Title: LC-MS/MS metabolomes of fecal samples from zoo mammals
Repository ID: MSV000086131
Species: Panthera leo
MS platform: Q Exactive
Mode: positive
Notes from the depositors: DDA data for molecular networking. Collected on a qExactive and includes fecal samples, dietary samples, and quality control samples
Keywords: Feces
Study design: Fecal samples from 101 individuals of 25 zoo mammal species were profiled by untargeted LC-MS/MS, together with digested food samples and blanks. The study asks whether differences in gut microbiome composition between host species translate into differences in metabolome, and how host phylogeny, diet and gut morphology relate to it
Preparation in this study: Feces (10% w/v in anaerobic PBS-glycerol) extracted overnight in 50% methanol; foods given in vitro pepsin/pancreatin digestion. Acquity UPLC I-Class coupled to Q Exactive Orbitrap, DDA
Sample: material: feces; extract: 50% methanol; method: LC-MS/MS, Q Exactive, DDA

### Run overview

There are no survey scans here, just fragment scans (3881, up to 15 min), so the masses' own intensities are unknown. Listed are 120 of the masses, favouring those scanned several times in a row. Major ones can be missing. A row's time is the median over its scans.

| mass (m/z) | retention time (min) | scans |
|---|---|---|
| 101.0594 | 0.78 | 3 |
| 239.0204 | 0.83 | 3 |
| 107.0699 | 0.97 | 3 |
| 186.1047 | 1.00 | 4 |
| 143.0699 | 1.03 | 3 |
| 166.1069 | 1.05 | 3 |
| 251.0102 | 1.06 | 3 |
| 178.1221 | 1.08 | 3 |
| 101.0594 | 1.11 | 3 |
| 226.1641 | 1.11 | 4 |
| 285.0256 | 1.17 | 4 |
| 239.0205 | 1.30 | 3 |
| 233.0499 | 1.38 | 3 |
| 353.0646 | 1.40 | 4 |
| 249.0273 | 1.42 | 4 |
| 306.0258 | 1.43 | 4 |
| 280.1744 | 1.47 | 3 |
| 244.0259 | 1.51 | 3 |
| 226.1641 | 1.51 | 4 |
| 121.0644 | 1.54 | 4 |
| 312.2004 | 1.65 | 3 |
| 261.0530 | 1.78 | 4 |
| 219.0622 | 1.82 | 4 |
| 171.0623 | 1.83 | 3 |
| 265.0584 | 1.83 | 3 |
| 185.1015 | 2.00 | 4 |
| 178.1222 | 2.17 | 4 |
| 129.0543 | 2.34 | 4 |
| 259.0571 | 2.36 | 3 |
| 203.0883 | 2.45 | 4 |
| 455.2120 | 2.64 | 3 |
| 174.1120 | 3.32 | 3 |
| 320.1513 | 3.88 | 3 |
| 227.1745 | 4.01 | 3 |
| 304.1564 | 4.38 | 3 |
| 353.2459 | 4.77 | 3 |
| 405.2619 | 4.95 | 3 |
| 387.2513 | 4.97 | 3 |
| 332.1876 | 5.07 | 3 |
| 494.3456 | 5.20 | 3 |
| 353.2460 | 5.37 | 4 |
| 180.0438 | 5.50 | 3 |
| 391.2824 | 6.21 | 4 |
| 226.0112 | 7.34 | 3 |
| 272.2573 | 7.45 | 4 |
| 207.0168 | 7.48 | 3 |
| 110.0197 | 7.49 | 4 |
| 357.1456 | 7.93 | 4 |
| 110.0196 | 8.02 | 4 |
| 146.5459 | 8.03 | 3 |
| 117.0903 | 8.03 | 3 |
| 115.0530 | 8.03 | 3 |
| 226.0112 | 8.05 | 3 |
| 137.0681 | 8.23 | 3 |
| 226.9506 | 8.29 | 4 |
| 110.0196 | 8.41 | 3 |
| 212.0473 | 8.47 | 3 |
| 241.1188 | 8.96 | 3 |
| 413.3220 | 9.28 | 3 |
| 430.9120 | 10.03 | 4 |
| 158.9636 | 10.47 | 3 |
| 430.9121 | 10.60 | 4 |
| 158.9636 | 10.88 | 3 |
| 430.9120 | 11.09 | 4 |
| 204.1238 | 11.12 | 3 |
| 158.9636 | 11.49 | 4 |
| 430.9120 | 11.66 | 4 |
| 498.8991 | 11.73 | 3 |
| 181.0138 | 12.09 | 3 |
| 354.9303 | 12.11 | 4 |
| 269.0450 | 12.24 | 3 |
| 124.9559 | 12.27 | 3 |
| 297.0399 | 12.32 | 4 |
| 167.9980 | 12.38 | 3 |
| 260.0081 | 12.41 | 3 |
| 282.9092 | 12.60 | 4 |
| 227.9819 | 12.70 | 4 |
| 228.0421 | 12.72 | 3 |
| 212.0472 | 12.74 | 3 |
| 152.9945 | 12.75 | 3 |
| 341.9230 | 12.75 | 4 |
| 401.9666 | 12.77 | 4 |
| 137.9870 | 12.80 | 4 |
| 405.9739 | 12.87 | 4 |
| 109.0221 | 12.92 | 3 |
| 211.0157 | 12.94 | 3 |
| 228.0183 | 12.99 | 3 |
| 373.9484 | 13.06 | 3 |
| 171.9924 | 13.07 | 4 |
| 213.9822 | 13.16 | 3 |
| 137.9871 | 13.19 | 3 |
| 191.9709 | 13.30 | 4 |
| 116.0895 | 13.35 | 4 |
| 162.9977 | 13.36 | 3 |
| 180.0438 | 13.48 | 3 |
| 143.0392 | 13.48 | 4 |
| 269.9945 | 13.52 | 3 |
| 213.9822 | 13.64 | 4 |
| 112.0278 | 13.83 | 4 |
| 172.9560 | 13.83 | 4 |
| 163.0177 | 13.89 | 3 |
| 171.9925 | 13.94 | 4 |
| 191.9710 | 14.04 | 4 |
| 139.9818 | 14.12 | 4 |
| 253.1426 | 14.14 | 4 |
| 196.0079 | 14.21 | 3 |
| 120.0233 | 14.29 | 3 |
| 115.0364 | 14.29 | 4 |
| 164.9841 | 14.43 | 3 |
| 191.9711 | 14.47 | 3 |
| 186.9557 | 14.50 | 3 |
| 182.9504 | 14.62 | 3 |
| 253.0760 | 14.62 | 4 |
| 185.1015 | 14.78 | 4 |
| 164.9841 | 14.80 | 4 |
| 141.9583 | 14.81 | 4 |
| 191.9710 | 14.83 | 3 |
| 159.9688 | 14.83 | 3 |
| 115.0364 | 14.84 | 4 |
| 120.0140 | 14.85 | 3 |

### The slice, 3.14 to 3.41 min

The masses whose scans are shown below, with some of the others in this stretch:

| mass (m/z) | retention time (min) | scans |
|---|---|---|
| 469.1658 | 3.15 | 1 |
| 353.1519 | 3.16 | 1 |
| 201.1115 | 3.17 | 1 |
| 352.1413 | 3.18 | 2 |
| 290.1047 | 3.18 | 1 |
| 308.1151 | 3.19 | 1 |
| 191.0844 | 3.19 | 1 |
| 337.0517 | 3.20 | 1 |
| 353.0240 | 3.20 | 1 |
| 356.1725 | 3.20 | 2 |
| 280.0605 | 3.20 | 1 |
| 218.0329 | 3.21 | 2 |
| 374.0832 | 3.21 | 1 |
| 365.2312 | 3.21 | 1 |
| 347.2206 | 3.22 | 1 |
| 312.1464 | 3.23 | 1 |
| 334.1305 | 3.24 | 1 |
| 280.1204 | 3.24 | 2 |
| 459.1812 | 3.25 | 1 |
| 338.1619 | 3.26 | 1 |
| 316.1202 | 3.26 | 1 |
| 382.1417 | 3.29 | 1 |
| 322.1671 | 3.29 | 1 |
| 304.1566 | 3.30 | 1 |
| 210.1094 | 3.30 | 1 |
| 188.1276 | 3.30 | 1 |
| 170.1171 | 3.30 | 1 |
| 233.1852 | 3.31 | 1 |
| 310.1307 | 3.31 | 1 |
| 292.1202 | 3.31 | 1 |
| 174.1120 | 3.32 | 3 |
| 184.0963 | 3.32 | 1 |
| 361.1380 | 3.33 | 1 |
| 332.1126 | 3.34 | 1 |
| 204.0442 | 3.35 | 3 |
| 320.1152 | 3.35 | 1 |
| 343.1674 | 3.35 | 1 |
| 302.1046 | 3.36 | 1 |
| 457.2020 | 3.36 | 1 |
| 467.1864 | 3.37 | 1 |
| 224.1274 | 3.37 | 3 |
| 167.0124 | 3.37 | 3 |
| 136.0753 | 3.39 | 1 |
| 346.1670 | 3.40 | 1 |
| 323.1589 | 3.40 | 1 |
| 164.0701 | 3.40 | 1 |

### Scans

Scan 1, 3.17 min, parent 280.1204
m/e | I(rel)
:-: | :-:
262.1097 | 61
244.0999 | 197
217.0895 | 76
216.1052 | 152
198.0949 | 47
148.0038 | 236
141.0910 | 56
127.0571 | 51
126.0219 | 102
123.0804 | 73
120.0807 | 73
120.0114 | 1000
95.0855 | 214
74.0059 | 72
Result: Ion C11H22NO5S+, likely [M+H]+ of C11H21NO5S; structure open. Estimated probability 0.98.
Fragment ions:
m/z 74.0059 C2H4NS+
m/z 95.0855 C7H11+
m/z 120.0114 C3H6NO2S+
m/z 120.0807 C8H10N+
m/z 123.0804 C8H11O+
m/z 126.0219 C2H8NO3S+
m/z 127.0571 C7H11S+
m/z 141.0910 C8H13O2+
m/z 198.0949 C10H16NOS+
m/z 216.1052 C10H18NO2S+ (CH2O2 + H2O lost)
m/z 217.0895 C10H17O3S+ (CH5NO2 lost)
m/z 244.0999 C11H18NO3S+ (2 H2O lost)
m/z 262.1097 C11H20NO4S+ (H2O lost)
Candidates for C11H21NO5S [M+H]+, with the chance of each:
CCCCCC(O)C(SCC(N)C(=O)O)C(=O)O (in silico), p=0.15
other, p=0.85

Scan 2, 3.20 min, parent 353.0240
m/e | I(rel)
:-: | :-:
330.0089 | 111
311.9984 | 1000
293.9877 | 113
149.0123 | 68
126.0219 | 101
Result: Tentative formulas, best first: C10H11N4NaO7P+ 0.22. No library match.

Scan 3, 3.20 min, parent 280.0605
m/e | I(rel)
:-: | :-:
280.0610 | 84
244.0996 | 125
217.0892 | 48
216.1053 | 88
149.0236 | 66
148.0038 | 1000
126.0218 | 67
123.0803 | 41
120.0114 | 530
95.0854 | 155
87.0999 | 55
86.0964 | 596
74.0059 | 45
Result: By mass alone: 86.0964 C5H12N+. Commonly read as 86.0964 (leucine or isoleucine immonium), though other structures fit. No formula scored well. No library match.

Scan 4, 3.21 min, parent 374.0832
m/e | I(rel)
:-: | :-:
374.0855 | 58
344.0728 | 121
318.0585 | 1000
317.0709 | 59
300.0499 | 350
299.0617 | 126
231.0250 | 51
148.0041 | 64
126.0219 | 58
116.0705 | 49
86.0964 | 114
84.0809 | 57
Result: Mass differences fit CH2O to 344.0728. Tentative formulas, best first: C16H17NNaO8+ 0.69. Top candidate: [M+Na]+ of C16H17NO8. Assuming C16H17NNaO8+: fragments: 344.0728 C15H15NNaO7+, 318.0585 C13H13NNaO7+, 300.0499 C15H10NO6+, 116.0705 C5H10NO2+, 86.0964 C5H12N+, 84.0809 C5H10N+. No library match.

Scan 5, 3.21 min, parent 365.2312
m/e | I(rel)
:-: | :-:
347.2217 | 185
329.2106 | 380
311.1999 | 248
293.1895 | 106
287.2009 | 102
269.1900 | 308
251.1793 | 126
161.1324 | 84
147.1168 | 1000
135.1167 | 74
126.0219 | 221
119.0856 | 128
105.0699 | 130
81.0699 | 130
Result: Composition C21H33O5+; not identified further. Estimated probability 1.00.
Fragment ions:
m/z 81.0699 C6H9+
m/z 105.0699 C8H9+
m/z 119.0856 C9H11+
m/z 135.1167 C10H15+
m/z 147.1168 C11H15+
m/z 161.1324 C12H17+
m/z 251.1793 C19H23+
m/z 269.1900 C19H25O+
m/z 287.2009 C19H27O2+ (C2H6O3 lost)
m/z 293.1895 C21H25O+
m/z 311.1999 C21H27O2+ (3 H2O lost)
m/z 329.2106 C21H29O3+ (2 H2O lost)
m/z 347.2217 C21H31O4+ (H2O lost)

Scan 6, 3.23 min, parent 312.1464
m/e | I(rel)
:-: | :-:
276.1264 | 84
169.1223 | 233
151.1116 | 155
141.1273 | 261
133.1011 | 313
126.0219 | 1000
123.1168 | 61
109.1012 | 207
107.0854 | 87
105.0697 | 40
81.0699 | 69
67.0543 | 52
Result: Ion C12H26NO6S+, likely [M+H]+ of C12H25NO6S; structure open. Estimated probability 0.97.
Fragment ions:
m/z 67.0543 C5H7+
m/z 81.0699 C6H9+
m/z 105.0697 C8H9+
m/z 107.0854 C8H11+
m/z 109.1012 C8H13+
m/z 123.1168 C9H15+
m/z 126.0219 C2H8NO3S+
m/z 133.1011 C10H13+
m/z 141.1273 C9H17O+
m/z 151.1116 C10H15O+
m/z 169.1223 C10H17O2+
m/z 276.1264 C12H22NO4S+ (2 H2O lost)

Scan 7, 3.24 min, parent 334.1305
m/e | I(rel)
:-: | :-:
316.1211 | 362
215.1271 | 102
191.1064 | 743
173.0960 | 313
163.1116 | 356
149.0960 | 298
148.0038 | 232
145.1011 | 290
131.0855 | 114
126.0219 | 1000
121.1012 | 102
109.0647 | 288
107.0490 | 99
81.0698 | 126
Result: Ion C14H24NO6S+, likely [M+H]+ of C14H23NO6S; structure open. Estimated probability 0.76.
Fragment ions:
m/z 81.0698 C6H9+
m/z 107.0490 C7H7O+
m/z 109.0647 C7H9O+
m/z 121.1012 C9H13+
m/z 126.0219 C2H8NO3S+
m/z 131.0855 C10H11+
m/z 145.1011 C11H13+
m/z 149.0960 C10H13O+
m/z 163.1116 C11H15O+
m/z 173.0960 C12H13O+
m/z 191.1064 C12H15O2+
m/z 215.1271 C11H19O4+
m/z 316.1211 C14H22NO5S+ (H2O lost)

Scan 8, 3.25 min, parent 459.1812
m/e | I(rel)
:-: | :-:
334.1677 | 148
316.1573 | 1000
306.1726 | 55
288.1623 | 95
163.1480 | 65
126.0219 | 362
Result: Ion C17H35N2O8S2+, likely [M+H]+ of C17H34N2O8S2; structure open. Estimated probability 0.93.
Fragment ions:
m/z 126.0219 C2H8NO3S+
m/z 163.1480 C12H19+
m/z 288.1623 C14H26NO3S+
m/z 306.1726 C14H28NO4S+
m/z 316.1573 C15H26NO4S+
m/z 334.1677 C15H28NO5S+
Candidates for C17H34N2O8S2 [M+H]+, with the chance of each:
O=C(CCCCCCCCCCCC(=O)NCCS(=O)(=O)O)NCCS(=O)(=O)O (in silico), p=0.20
other, p=0.80

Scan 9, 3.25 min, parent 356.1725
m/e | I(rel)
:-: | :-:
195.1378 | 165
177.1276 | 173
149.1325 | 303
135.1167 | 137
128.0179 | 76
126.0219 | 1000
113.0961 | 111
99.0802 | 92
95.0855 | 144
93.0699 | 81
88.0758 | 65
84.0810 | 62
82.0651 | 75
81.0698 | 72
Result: Tentative composition C14H30NO7S+. This ion alone may not settle the call. Estimated probability 0.87.
Fragment ions:
m/z 81.0698 C6H9+
m/z 82.0651 C5H8N+
m/z 84.0810 C5H10N+
m/z 88.0758 C4H10NO+
m/z 93.0699 C7H9+
m/z 95.0855 C7H11+
m/z 99.0802 C6H11O+
m/z 113.0961 C7H13O+
m/z 126.0219 C2H8NO3S+
m/z 128.0179 CH6NO6+
m/z 135.1167 C10H15+
m/z 149.1325 C11H17+
m/z 177.1276 C12H17O+
m/z 195.1378 C12H19O2+

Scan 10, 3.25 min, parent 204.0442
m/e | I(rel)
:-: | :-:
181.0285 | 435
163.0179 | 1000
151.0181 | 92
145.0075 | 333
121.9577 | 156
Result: Composition C14H6NO+; not identified further. Possibly formed in the source. Estimated probability 0.91.

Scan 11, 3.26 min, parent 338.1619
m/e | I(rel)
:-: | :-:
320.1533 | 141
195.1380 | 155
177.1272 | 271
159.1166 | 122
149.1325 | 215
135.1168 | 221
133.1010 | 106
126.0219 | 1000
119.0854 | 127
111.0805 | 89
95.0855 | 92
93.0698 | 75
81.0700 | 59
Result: Ion C14H28NO6S+, likely [M+H]+ of C14H27NO6S; structure open. Estimated probability 0.72.
Fragment ions:
m/z 81.0700 C6H9+
m/z 93.0698 C7H9+
m/z 95.0855 C7H11+
m/z 111.0805 C7H11O+
m/z 119.0854 C9H11+
m/z 126.0219 C2H8NO3S+
m/z 133.1010 C10H13+
m/z 135.1168 C10H15+
m/z 149.1325 C11H17+
m/z 159.1166 C12H15+
m/z 177.1272 C12H17O+
m/z 195.1380 C12H19O2+
m/z 320.1533 C14H26NO5S+ (H2O lost)

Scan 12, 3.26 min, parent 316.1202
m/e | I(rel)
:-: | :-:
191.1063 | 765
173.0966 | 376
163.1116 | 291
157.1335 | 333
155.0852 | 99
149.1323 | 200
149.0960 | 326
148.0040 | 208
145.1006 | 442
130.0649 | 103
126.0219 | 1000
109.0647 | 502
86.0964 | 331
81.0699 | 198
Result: Elutes with scan 7, and together they fit one molecule, C14H23NO6S, as [M+H]+ there and [M+H-H2O]+ here. So this ion is probably C14H22NO5S+.
Fragment ions:
m/z 81.0699 C6H9+
m/z 86.0964 C5H12N+
m/z 109.0647 C7H9O+
m/z 126.0219 C2H8NO3S+
m/z 130.0649 C9H8N+
m/z 145.1006 C11H13+
m/z 149.0960 C10H13O+
m/z 149.1323 C11H17+
m/z 155.0852 C12H11+
m/z 163.1116 C11H15O+
m/z 173.0966 C12H13O+
m/z 191.1063 C12H15O2+

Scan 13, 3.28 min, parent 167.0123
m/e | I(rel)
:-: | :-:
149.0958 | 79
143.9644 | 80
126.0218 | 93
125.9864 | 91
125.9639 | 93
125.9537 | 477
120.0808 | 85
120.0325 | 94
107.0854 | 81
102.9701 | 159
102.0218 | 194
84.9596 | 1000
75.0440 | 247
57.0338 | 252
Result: Likely inorganic or metal-containing ion. This scan alone may not settle the call. Estimated probability 0.78.

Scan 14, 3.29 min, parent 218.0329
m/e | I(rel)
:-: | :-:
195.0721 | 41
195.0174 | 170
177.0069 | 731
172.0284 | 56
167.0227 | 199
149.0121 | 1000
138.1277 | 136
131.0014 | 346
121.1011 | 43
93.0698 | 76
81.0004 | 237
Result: Likely metal adduct ion. Estimated probability 0.84.

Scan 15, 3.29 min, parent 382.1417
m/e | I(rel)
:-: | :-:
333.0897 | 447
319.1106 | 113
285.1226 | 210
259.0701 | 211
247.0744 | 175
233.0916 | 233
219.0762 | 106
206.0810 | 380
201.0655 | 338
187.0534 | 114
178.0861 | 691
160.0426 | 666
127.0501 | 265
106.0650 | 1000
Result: Ion C17H24N3O5S+, likely [M+H]+ of C17H23N3O5S; structure open. Estimated probability 0.81. Likely class: Carboxylic acids and derivatives.
Fragment ions:
m/z 106.0650 C7H8N+
m/z 127.0501 C5H7N2O2+
m/z 160.0426 C6H10NO2S+
m/z 178.0861 C10H12NO2+
m/z 201.0655 C11H9N2O2+
m/z 206.0810 C11H12NO3+
m/z 219.0762 C11H11N2O3+
m/z 233.0916 C12H13N2O3+
m/z 247.0744 C9H15N2O4S+
m/z 285.1226 C16H17N2O3+
m/z 319.1106 C16H19N2O3S+ (CH5NO2 lost)
m/z 333.0897 C16H17N2O4S+
Candidates for C17H23N3O5S [M+H]+, with the chance of each:
COC(=O)C(NC(=O)C(N)c1ccccc1)C1NC(C(=O)O)C(C)(C)S1 (in silico), p=0.14
other, p=0.86

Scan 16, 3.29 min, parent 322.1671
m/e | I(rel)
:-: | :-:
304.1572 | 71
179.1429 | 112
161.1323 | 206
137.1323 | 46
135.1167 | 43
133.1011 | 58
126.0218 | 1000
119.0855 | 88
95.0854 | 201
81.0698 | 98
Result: Ion C14H28NO5S+, likely [M+H]+ of C14H27NO5S; structure open. Estimated probability 0.96.
Fragment ions:
m/z 81.0698 C6H9+
m/z 95.0854 C7H11+
m/z 119.0855 C9H11+
m/z 126.0218 C2H8NO3S+
m/z 133.1011 C10H13+
m/z 135.1167 C10H15+
m/z 137.1323 C10H17+
m/z 161.1323 C12H17+
m/z 179.1429 C12H19O+
m/z 304.1572 C14H26NO4S+ (H2O lost)
Candidates for C14H27NO5S [M+H]+, with the chance of each:
CC(=O)CCCCCCCCCC(=O)NCCS(=O)(=O)O (in silico), p=0.17
other, p=0.83

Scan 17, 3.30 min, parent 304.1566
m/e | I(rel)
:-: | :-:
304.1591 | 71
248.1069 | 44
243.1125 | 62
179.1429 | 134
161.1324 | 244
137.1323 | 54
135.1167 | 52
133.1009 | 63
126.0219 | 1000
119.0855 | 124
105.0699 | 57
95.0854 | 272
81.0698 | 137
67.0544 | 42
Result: Appears at about the same time as scan 16, and together they fit one molecule, C14H27NO5S, as [M+H]+ there and [M+H-H2O]+ here. That would make the ion C14H26NO4S+.
Fragment ions:
m/z 67.0544 C5H7+
m/z 81.0698 C6H9+
m/z 95.0854 C7H11+
m/z 105.0699 C8H9+
m/z 119.0855 C9H11+
m/z 126.0219 C2H8NO3S+
m/z 133.1009 C10H13+
m/z 135.1167 C10H15+
m/z 161.1324 C12H17+
m/z 179.1429 C12H19O+
m/z 304.1591 C14H26NO4S+ precursor

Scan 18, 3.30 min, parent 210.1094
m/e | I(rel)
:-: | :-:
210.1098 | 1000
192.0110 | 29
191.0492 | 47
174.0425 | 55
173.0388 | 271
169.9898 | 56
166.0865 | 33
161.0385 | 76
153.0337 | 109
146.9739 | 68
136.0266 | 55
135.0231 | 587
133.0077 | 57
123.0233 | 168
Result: Composition C9H17NNaO3+; not identified further. This ion alone may not settle the call.

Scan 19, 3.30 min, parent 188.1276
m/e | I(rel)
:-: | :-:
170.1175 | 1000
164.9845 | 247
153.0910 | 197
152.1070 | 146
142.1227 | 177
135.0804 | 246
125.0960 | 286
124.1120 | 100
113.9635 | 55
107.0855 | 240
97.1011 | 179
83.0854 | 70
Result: [M+H]+ of C9H17NO3; best candidate, uncertain: 9-amino-9-oxononanoic acid, NC(=O)CCCCCCCC(=O)O. Estimated probability 0.52. Likely class: Fatty Acyls.
Fragment ions:
m/z 83.0854 C6H11+
m/z 97.1011 C7H13+ (C2H5NO3 lost)
m/z 107.0855 C8H11+
m/z 124.1120 C8H14N+ (CH2O2 + H2O lost)
m/z 125.0960 C8H13O+ (CH5NO2 lost)
m/z 135.0804 C9H11O+ (2 H2O + NH3 lost)
m/z 142.1227 C8H16NO+ (CH2O2 lost)
m/z 152.1070 C9H14NO+ (2 H2O lost)
m/z 153.0910 C9H13O2+ (H2O + NH3 lost)
m/z 170.1175 C9H16NO2+ (H2O lost)
Candidates for C9H17NO3 [M+H]+, with the chance of each:
9-amino-9-oxononanoic acid, NC(=O)CCCCCCCC(=O)O, p=0.52
8-amino-7-oxononanoic acid, CC(N)C(=O)CCCCCC(=O)O, p=0.07
8-amino-2-methyl-8-oxooctanoic acid, CC(CCCCCC(N)=O)C(=O)O, p=0.05
other, p=0.36

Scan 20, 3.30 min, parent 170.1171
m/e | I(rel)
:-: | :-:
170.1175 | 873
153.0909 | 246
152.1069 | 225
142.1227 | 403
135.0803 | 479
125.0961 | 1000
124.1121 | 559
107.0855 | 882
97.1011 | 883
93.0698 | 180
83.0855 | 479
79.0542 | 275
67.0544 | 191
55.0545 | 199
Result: Appears at about the same time as scan 19, and together they fit one molecule, C9H17NO3, as [M+H]+ there and [M+H-H2O]+ here. The ion is then C9H16NO2+.
Fragment ions:
m/z 55.0545 C4H7+
m/z 67.0544 C5H7+
m/z 79.0542 C6H7+ (C3H9NO2 lost)
m/z 83.0855 C6H11+ (C3H5NO2 lost)
m/z 93.0698 C7H9+ (C2H7NO2 lost)
m/z 97.1011 C7H13+ (C2H3NO2 lost)
m/z 107.0855 C8H11+ (CH5NO2 lost)
m/z 124.1121 C8H14N+ (CH2O2 lost)
m/z 125.0961 C8H13O+ (CH3NO lost)
m/z 135.0803 C9H11O+ (H2O + NH3 lost)
m/z 142.1227 C8H16NO+ (CO lost)
m/z 152.1069 C9H14NO+ (H2O lost)
m/z 153.0909 C9H13O2+ (NH3 lost)
m/z 170.1175 C9H16NO2+ precursor

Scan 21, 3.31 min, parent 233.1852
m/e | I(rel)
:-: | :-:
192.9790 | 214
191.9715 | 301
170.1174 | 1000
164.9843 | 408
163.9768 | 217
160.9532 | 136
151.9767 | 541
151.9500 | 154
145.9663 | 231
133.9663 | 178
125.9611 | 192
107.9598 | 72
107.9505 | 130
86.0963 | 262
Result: Tentative composition C11H25N2O3+. This ion alone may not settle the call. Some main peaks are unassigned, so the spectrum may be mixed.

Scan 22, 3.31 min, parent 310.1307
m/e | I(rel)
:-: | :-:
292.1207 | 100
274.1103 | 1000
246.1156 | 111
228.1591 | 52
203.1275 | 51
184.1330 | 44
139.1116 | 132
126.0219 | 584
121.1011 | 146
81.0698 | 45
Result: Ion C12H24NO6S+, likely [M+H]+ of C12H23NO6S; structure open. Estimated probability 0.99.
Fragment ions:
m/z 81.0698 C6H9+
m/z 121.1011 C9H13+
m/z 126.0219 C2H8NO3S+
m/z 139.1116 C9H15O+
m/z 184.1330 C10H18NO2+
m/z 203.1275 C10H19O4+
m/z 228.1591 C12H22NO3+ (H2O3S lost)
m/z 246.1156 C11H20NO3S+ (CH2O2 + H2O lost)
m/z 274.1103 C12H20NO4S+ (2 H2O lost)
m/z 292.1207 C12H22NO5S+ (H2O lost)
Candidates for C12H23NO6S [M+H]+, with the chance of each:
O=C(O)CCCCCCCCC(=O)NCCS(=O)(=O)O (in silico), p=0.22
other, p=0.78

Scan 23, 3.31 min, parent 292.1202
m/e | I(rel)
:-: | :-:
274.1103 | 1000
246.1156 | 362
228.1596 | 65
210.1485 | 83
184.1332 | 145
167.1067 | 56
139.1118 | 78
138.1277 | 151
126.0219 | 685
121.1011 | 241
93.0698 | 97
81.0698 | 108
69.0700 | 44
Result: Elutes with scan 22, and together they fit one molecule, C12H23NO6S, as [M+H]+ there and [M+H-H2O]+ here. That would make the ion C12H22NO5S+.
Fragment ions:
m/z 69.0700 C5H9+
m/z 81.0698 C6H9+
m/z 93.0698 C7H9+
m/z 121.1011 C9H13+
m/z 126.0219 C2H8NO3S+
m/z 138.1277 C9H16N+
m/z 139.1118 C9H15O+
m/z 167.1067 C10H15O2+
m/z 184.1332 C10H18NO2+
m/z 210.1485 C12H20NO2+ (H2O3S lost)
m/z 228.1596 C12H22NO3+ (O2S lost)
m/z 246.1156 C11H20NO3S+ (CH2O2 lost)
m/z 274.1103 C12H20NO4S+ (H2O lost)

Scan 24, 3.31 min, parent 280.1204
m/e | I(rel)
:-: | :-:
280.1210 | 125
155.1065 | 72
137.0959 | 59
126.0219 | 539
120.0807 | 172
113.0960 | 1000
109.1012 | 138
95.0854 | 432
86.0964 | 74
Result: Ion C11H22NO5S+, likely [M+H]+ of C11H21NO5S; structure open. Estimated probability 0.77.
Fragment ions:
m/z 86.0964 C5H12N+
m/z 95.0854 C7H11+
m/z 109.1012 C8H13+
m/z 113.0960 C7H13O+
m/z 120.0807 C8H10N+
m/z 126.0219 C2H8NO3S+
m/z 137.0959 C9H13O+
m/z 155.1065 C9H15O2+
m/z 280.1210 C11H22NO5S+ precursor
Candidates for C11H21NO5S [M+H]+, with the chance of each:
CCCCCCC(=O)CC(=O)NCCS(=O)(=O)O (in silico), p=0.08
CC(=O)CCCCCCC(=O)NCCS(=O)(=O)O (in silico), p=0.03
other, p=0.89

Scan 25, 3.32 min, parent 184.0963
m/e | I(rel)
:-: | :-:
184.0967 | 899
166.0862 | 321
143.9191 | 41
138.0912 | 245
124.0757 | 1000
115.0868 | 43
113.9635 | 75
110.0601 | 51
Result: Ion C9H14NO3+, likely [M+H]+ of C9H13NO3; structure open. Estimated probability 0.92.
Fragment ions:
m/z 110.0601 C6H8NO+ (C3H6O2 lost)
m/z 124.0757 C7H10NO+ (C2H4O2 lost)
m/z 138.0912 C8H12NO+ (CH2O2 lost)
m/z 166.0862 C9H12NO2+ (H2O lost)
m/z 184.0967 C9H14NO3+ precursor

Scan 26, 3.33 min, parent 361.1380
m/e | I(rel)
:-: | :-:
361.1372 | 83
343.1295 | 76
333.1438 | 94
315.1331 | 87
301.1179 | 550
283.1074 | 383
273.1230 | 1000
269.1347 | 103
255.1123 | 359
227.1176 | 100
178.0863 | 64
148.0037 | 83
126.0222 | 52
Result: Ion C18H21N2O6+, likely [M+H]+ of C18H20N2O6; structure open. Estimated probability 0.95.
Fragment ions:
m/z 178.0863 C10H12NO2+
m/z 227.1176 C14H15N2O+
m/z 255.1123 C15H15N2O2+
m/z 273.1230 C15H17N2O3+ (C3H4O3 lost)
m/z 283.1074 C16H15N2O3+ (C2H6O3 lost)
m/z 301.1179 C16H17N2O4+ (C2H4O2 lost)
m/z 315.1331 C17H19N2O4+ (CH2O2 lost)
m/z 333.1438 C17H21N2O5+ (CO lost)
m/z 343.1295 C18H19N2O5+ (H2O lost)
m/z 361.1372 C18H21N2O6+ precursor
Candidates for C18H20N2O6 [M+H]+, with the chance of each:
CC1=C(CCC(=O)O)C(=Cc2[nH]c(C=O)c(C)c2CCC(=O)O)NC1=O (in silico), p=0.09
Cc1c(-c2[nH]c(C=O)c(CCC(=O)O)c2C)[nH]c(C=O)c1CCC(=O)O (in silico), p=0.03
Cc1c(C=O)[nH]c(-c2[nH]c(C=O)c(C)c2CCC(=O)O)c1CCC(=O)O (in silico), p=0.03
other, p=0.85

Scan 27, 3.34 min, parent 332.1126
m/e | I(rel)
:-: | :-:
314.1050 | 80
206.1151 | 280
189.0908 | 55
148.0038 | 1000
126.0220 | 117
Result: Elutes with scan 22, and together they fit one molecule, C12H23NO6S, as [M+H]+ there and [M+Na]+ here. That would make the ion C12H23NNaO6S+.
Fragment ions:
m/z 126.0220 C2H8NO3S+
m/z 148.0038 C2H7NNaO3S+
m/z 206.1151 C10H17NNaO2+
Candidates for C12H23NO6S [M+Na]+, with the chance of each:
O=C(O)CCCCCCCCC(=O)NCCS(=O)(=O)O (in silico), p=0.12
other, p=0.88

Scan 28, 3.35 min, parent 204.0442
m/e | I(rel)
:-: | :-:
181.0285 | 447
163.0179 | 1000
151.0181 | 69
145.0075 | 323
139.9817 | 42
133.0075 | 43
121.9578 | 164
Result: Composition C14H6NO+; not identified further. Possibly formed in the source. Estimated probability 0.97.

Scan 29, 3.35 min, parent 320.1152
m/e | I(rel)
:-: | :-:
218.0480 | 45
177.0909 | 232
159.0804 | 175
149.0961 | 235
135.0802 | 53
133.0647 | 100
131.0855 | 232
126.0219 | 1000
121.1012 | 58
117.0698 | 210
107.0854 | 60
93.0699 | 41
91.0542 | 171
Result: Composition C13H22NO6S+; not identified further. Estimated probability 0.96.
Fragment ions:
m/z 91.0542 C7H7+
m/z 93.0699 C7H9+
m/z 107.0854 C8H11+
m/z 117.0698 C9H9+
m/z 121.1012 C9H13+
m/z 126.0219 C2H8NO3S+
m/z 131.0855 C10H11+
m/z 133.0647 C9H9O+
m/z 135.0802 C9H11O+
m/z 149.0961 C10H13O+
m/z 159.0804 C11H11O+
m/z 177.0909 C11H13O2+
m/z 218.0480 C8H12NO4S+

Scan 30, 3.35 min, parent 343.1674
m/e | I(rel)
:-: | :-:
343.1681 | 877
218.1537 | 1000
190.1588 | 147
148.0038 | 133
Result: Tentative composition C16H27N2O4S+. This ion alone may not settle the call. Estimated probability 0.53.
Fragment ions:
m/z 190.1588 C13H20N+
m/z 218.1537 C14H20NO+
m/z 343.1681 C16H27N2O4S+ precursor

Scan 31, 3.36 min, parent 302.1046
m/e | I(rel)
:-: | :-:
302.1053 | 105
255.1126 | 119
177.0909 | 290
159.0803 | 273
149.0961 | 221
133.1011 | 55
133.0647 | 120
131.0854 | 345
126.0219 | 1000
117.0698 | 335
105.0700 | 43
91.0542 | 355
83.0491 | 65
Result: Ion C13H20NO5S+, likely [M+H]+ of C13H19NO5S; structure open. Estimated probability 0.87.
Fragment ions:
m/z 83.0491 C5H7O+
m/z 91.0542 C7H7+
m/z 105.0700 C8H9+
m/z 117.0698 C9H9+
m/z 126.0219 C2H8NO3S+
m/z 131.0854 C10H11+
m/z 133.0647 C9H9O+
m/z 133.1011 C10H13+
m/z 149.0961 C10H13O+
m/z 159.0803 C11H11O+
m/z 177.0909 C11H13O2+
m/z 302.1053 C13H20NO5S+ precursor

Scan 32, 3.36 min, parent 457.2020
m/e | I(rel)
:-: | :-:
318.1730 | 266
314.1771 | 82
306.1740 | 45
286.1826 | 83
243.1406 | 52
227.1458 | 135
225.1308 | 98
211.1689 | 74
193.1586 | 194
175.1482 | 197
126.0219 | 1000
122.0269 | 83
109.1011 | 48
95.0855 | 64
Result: By mass alone: 95.0855 C7H11+. Tentative formulas, best first: C18H37N2O7S2+ 0.08. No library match.

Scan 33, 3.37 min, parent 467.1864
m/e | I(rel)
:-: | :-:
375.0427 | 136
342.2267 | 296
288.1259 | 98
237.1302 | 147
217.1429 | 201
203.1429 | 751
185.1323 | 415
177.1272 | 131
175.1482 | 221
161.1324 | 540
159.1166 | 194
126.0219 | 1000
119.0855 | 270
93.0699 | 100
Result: By mass alone: 161.1324 C12H17+, 159.1166 C12H15+, 119.0855 C9H11+, 93.0699 C7H9+. Tentative formulas, best first: C19H35N2O7S2+ 0.11. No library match.

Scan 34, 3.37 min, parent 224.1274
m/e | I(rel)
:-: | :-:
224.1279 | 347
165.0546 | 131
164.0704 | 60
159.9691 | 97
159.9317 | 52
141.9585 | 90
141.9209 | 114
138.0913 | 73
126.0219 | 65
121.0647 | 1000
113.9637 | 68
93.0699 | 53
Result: Composition C12H18NO3+; not identified further. Estimated probability 0.99.
Fragment ions:
m/z 93.0699 C7H9+
m/z 121.0647 C8H9O+
m/z 138.0913 C8H12NO+ (C4H6O2 lost)
m/z 164.0704 C9H10NO2+ (C3H8O lost)
m/z 165.0546 C9H9O3+ (C3H9N lost)
m/z 224.1279 C12H18NO3+ precursor

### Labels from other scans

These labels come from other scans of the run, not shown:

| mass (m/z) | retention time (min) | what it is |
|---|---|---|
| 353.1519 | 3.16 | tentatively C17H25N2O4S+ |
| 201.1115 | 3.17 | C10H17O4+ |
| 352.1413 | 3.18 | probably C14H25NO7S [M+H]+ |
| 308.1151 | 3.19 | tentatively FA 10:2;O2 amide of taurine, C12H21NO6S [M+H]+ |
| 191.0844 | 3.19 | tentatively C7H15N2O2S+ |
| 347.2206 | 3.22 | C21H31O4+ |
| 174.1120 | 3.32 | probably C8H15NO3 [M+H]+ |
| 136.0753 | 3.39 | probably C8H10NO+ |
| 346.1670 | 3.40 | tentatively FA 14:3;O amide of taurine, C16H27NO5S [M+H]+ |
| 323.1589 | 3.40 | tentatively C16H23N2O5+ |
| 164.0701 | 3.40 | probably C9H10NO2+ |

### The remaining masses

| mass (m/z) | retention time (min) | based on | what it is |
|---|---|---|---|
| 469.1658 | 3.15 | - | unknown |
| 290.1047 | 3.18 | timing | probably [M+H-H2O]+ of the molecule that gives 308.1151 (tentatively FA 10:2;O2 amide of taurine) |
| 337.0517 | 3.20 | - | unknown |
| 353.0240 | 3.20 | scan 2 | unknown |
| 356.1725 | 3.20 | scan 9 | tentatively C14H30NO7S+ |
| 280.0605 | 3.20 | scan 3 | unknown |
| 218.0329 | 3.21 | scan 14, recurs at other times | probably a metal adduct ion (perhaps background, or a peak's tail) |
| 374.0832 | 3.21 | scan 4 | unknown |
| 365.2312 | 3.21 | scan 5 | C21H33O5+ |
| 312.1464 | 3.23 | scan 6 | probably C12H25NO6S [M+H]+ |
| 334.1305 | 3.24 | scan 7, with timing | probably [M+H-H2O]+ of the molecule that gives 352.1413 (C14H25NO7S) |
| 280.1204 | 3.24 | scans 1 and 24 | probably C11H21NO5S [M+H]+ |
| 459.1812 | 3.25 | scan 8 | probably C17H34N2O8S2 [M+H]+ |
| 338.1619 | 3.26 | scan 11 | probably C14H27NO6S [M+H]+ |
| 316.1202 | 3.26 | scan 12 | tentatively C14H22NO5S+ |
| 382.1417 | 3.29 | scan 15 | probably C17H23N3O5S [M+H]+ |
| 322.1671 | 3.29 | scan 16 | probably C14H27NO5S [M+H]+ |
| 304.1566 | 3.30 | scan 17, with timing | probably [M+H-H2O]+ of the molecule that gives 322.1671 (C14H27NO5S) |
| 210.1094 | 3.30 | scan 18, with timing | probably [M+Na]+ of the molecule that gives 188.1276 (tentatively 9-amino-9-oxononanoic acid) |
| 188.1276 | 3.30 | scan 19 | tentatively 9-amino-9-oxononanoic acid, C9H17NO3 [M+H]+ |
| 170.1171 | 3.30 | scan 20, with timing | probably [M+H-H2O]+ of the molecule that gives 188.1276 (tentatively 9-amino-9-oxononanoic acid) |
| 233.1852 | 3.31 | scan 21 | tentatively C11H25N2O3+ (the spectrum may be mixed) |
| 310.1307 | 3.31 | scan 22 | probably C12H23NO6S [M+H]+ |
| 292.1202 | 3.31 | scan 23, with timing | probably [M+H-H2O]+ of the molecule that gives 310.1307 (C12H23NO6S) |
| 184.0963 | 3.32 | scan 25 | probably C9H13NO3 [M+H]+ |
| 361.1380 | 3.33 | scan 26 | probably C18H20N2O6 [M+H]+ |
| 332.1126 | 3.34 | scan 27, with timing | probably [M+Na]+ of the molecule that gives 310.1307 (C12H23NO6S) |
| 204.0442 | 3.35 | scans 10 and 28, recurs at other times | probably C14H6NO+ (perhaps background, or a peak's tail) |
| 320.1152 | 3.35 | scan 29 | C13H22NO6S+ |
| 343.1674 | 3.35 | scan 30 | tentatively C16H27N2O4S+ |
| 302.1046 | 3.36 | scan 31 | probably C13H19NO5S [M+H]+ |
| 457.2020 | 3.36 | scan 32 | unknown |
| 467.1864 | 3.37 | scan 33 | unknown |
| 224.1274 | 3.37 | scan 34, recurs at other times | C12H18NO3+ (perhaps background, or a peak's tail) |
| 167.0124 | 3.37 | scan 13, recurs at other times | probably an inorganic or metal-containing ion (perhaps background, or a peak's tail) |

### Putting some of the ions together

- At 3.18 min, 2 masses probably come from one molecule, C14H25NO7S: 352.1413 [M+H]+ and 334.1305 [M+H-H2O]+.
- At 3.19 min, 2 masses probably come from one molecule, tentatively FA 10:2;O2 amide of taurine (C12H21NO6S): 308.1151 [M+H]+ and 290.1047 [M+H-H2O]+.
- At 3.29 min, 2 masses probably come from one molecule, C14H27NO5S: 322.1671 [M+H]+ and 304.1566 [M+H-H2O]+.
- At 3.30 min, 3 masses probably come from one molecule, tentatively 9-amino-9-oxononanoic acid (C9H17NO3): 188.1276 [M+H]+, 210.1094 [M+Na]+ and 170.1171 [M+H-H2O]+.
- At 3.31 min, 3 masses probably come from one molecule, C12H23NO6S: 310.1307 [M+H]+, 332.1126 [M+Na]+ and 292.1202 [M+H-H2O]+.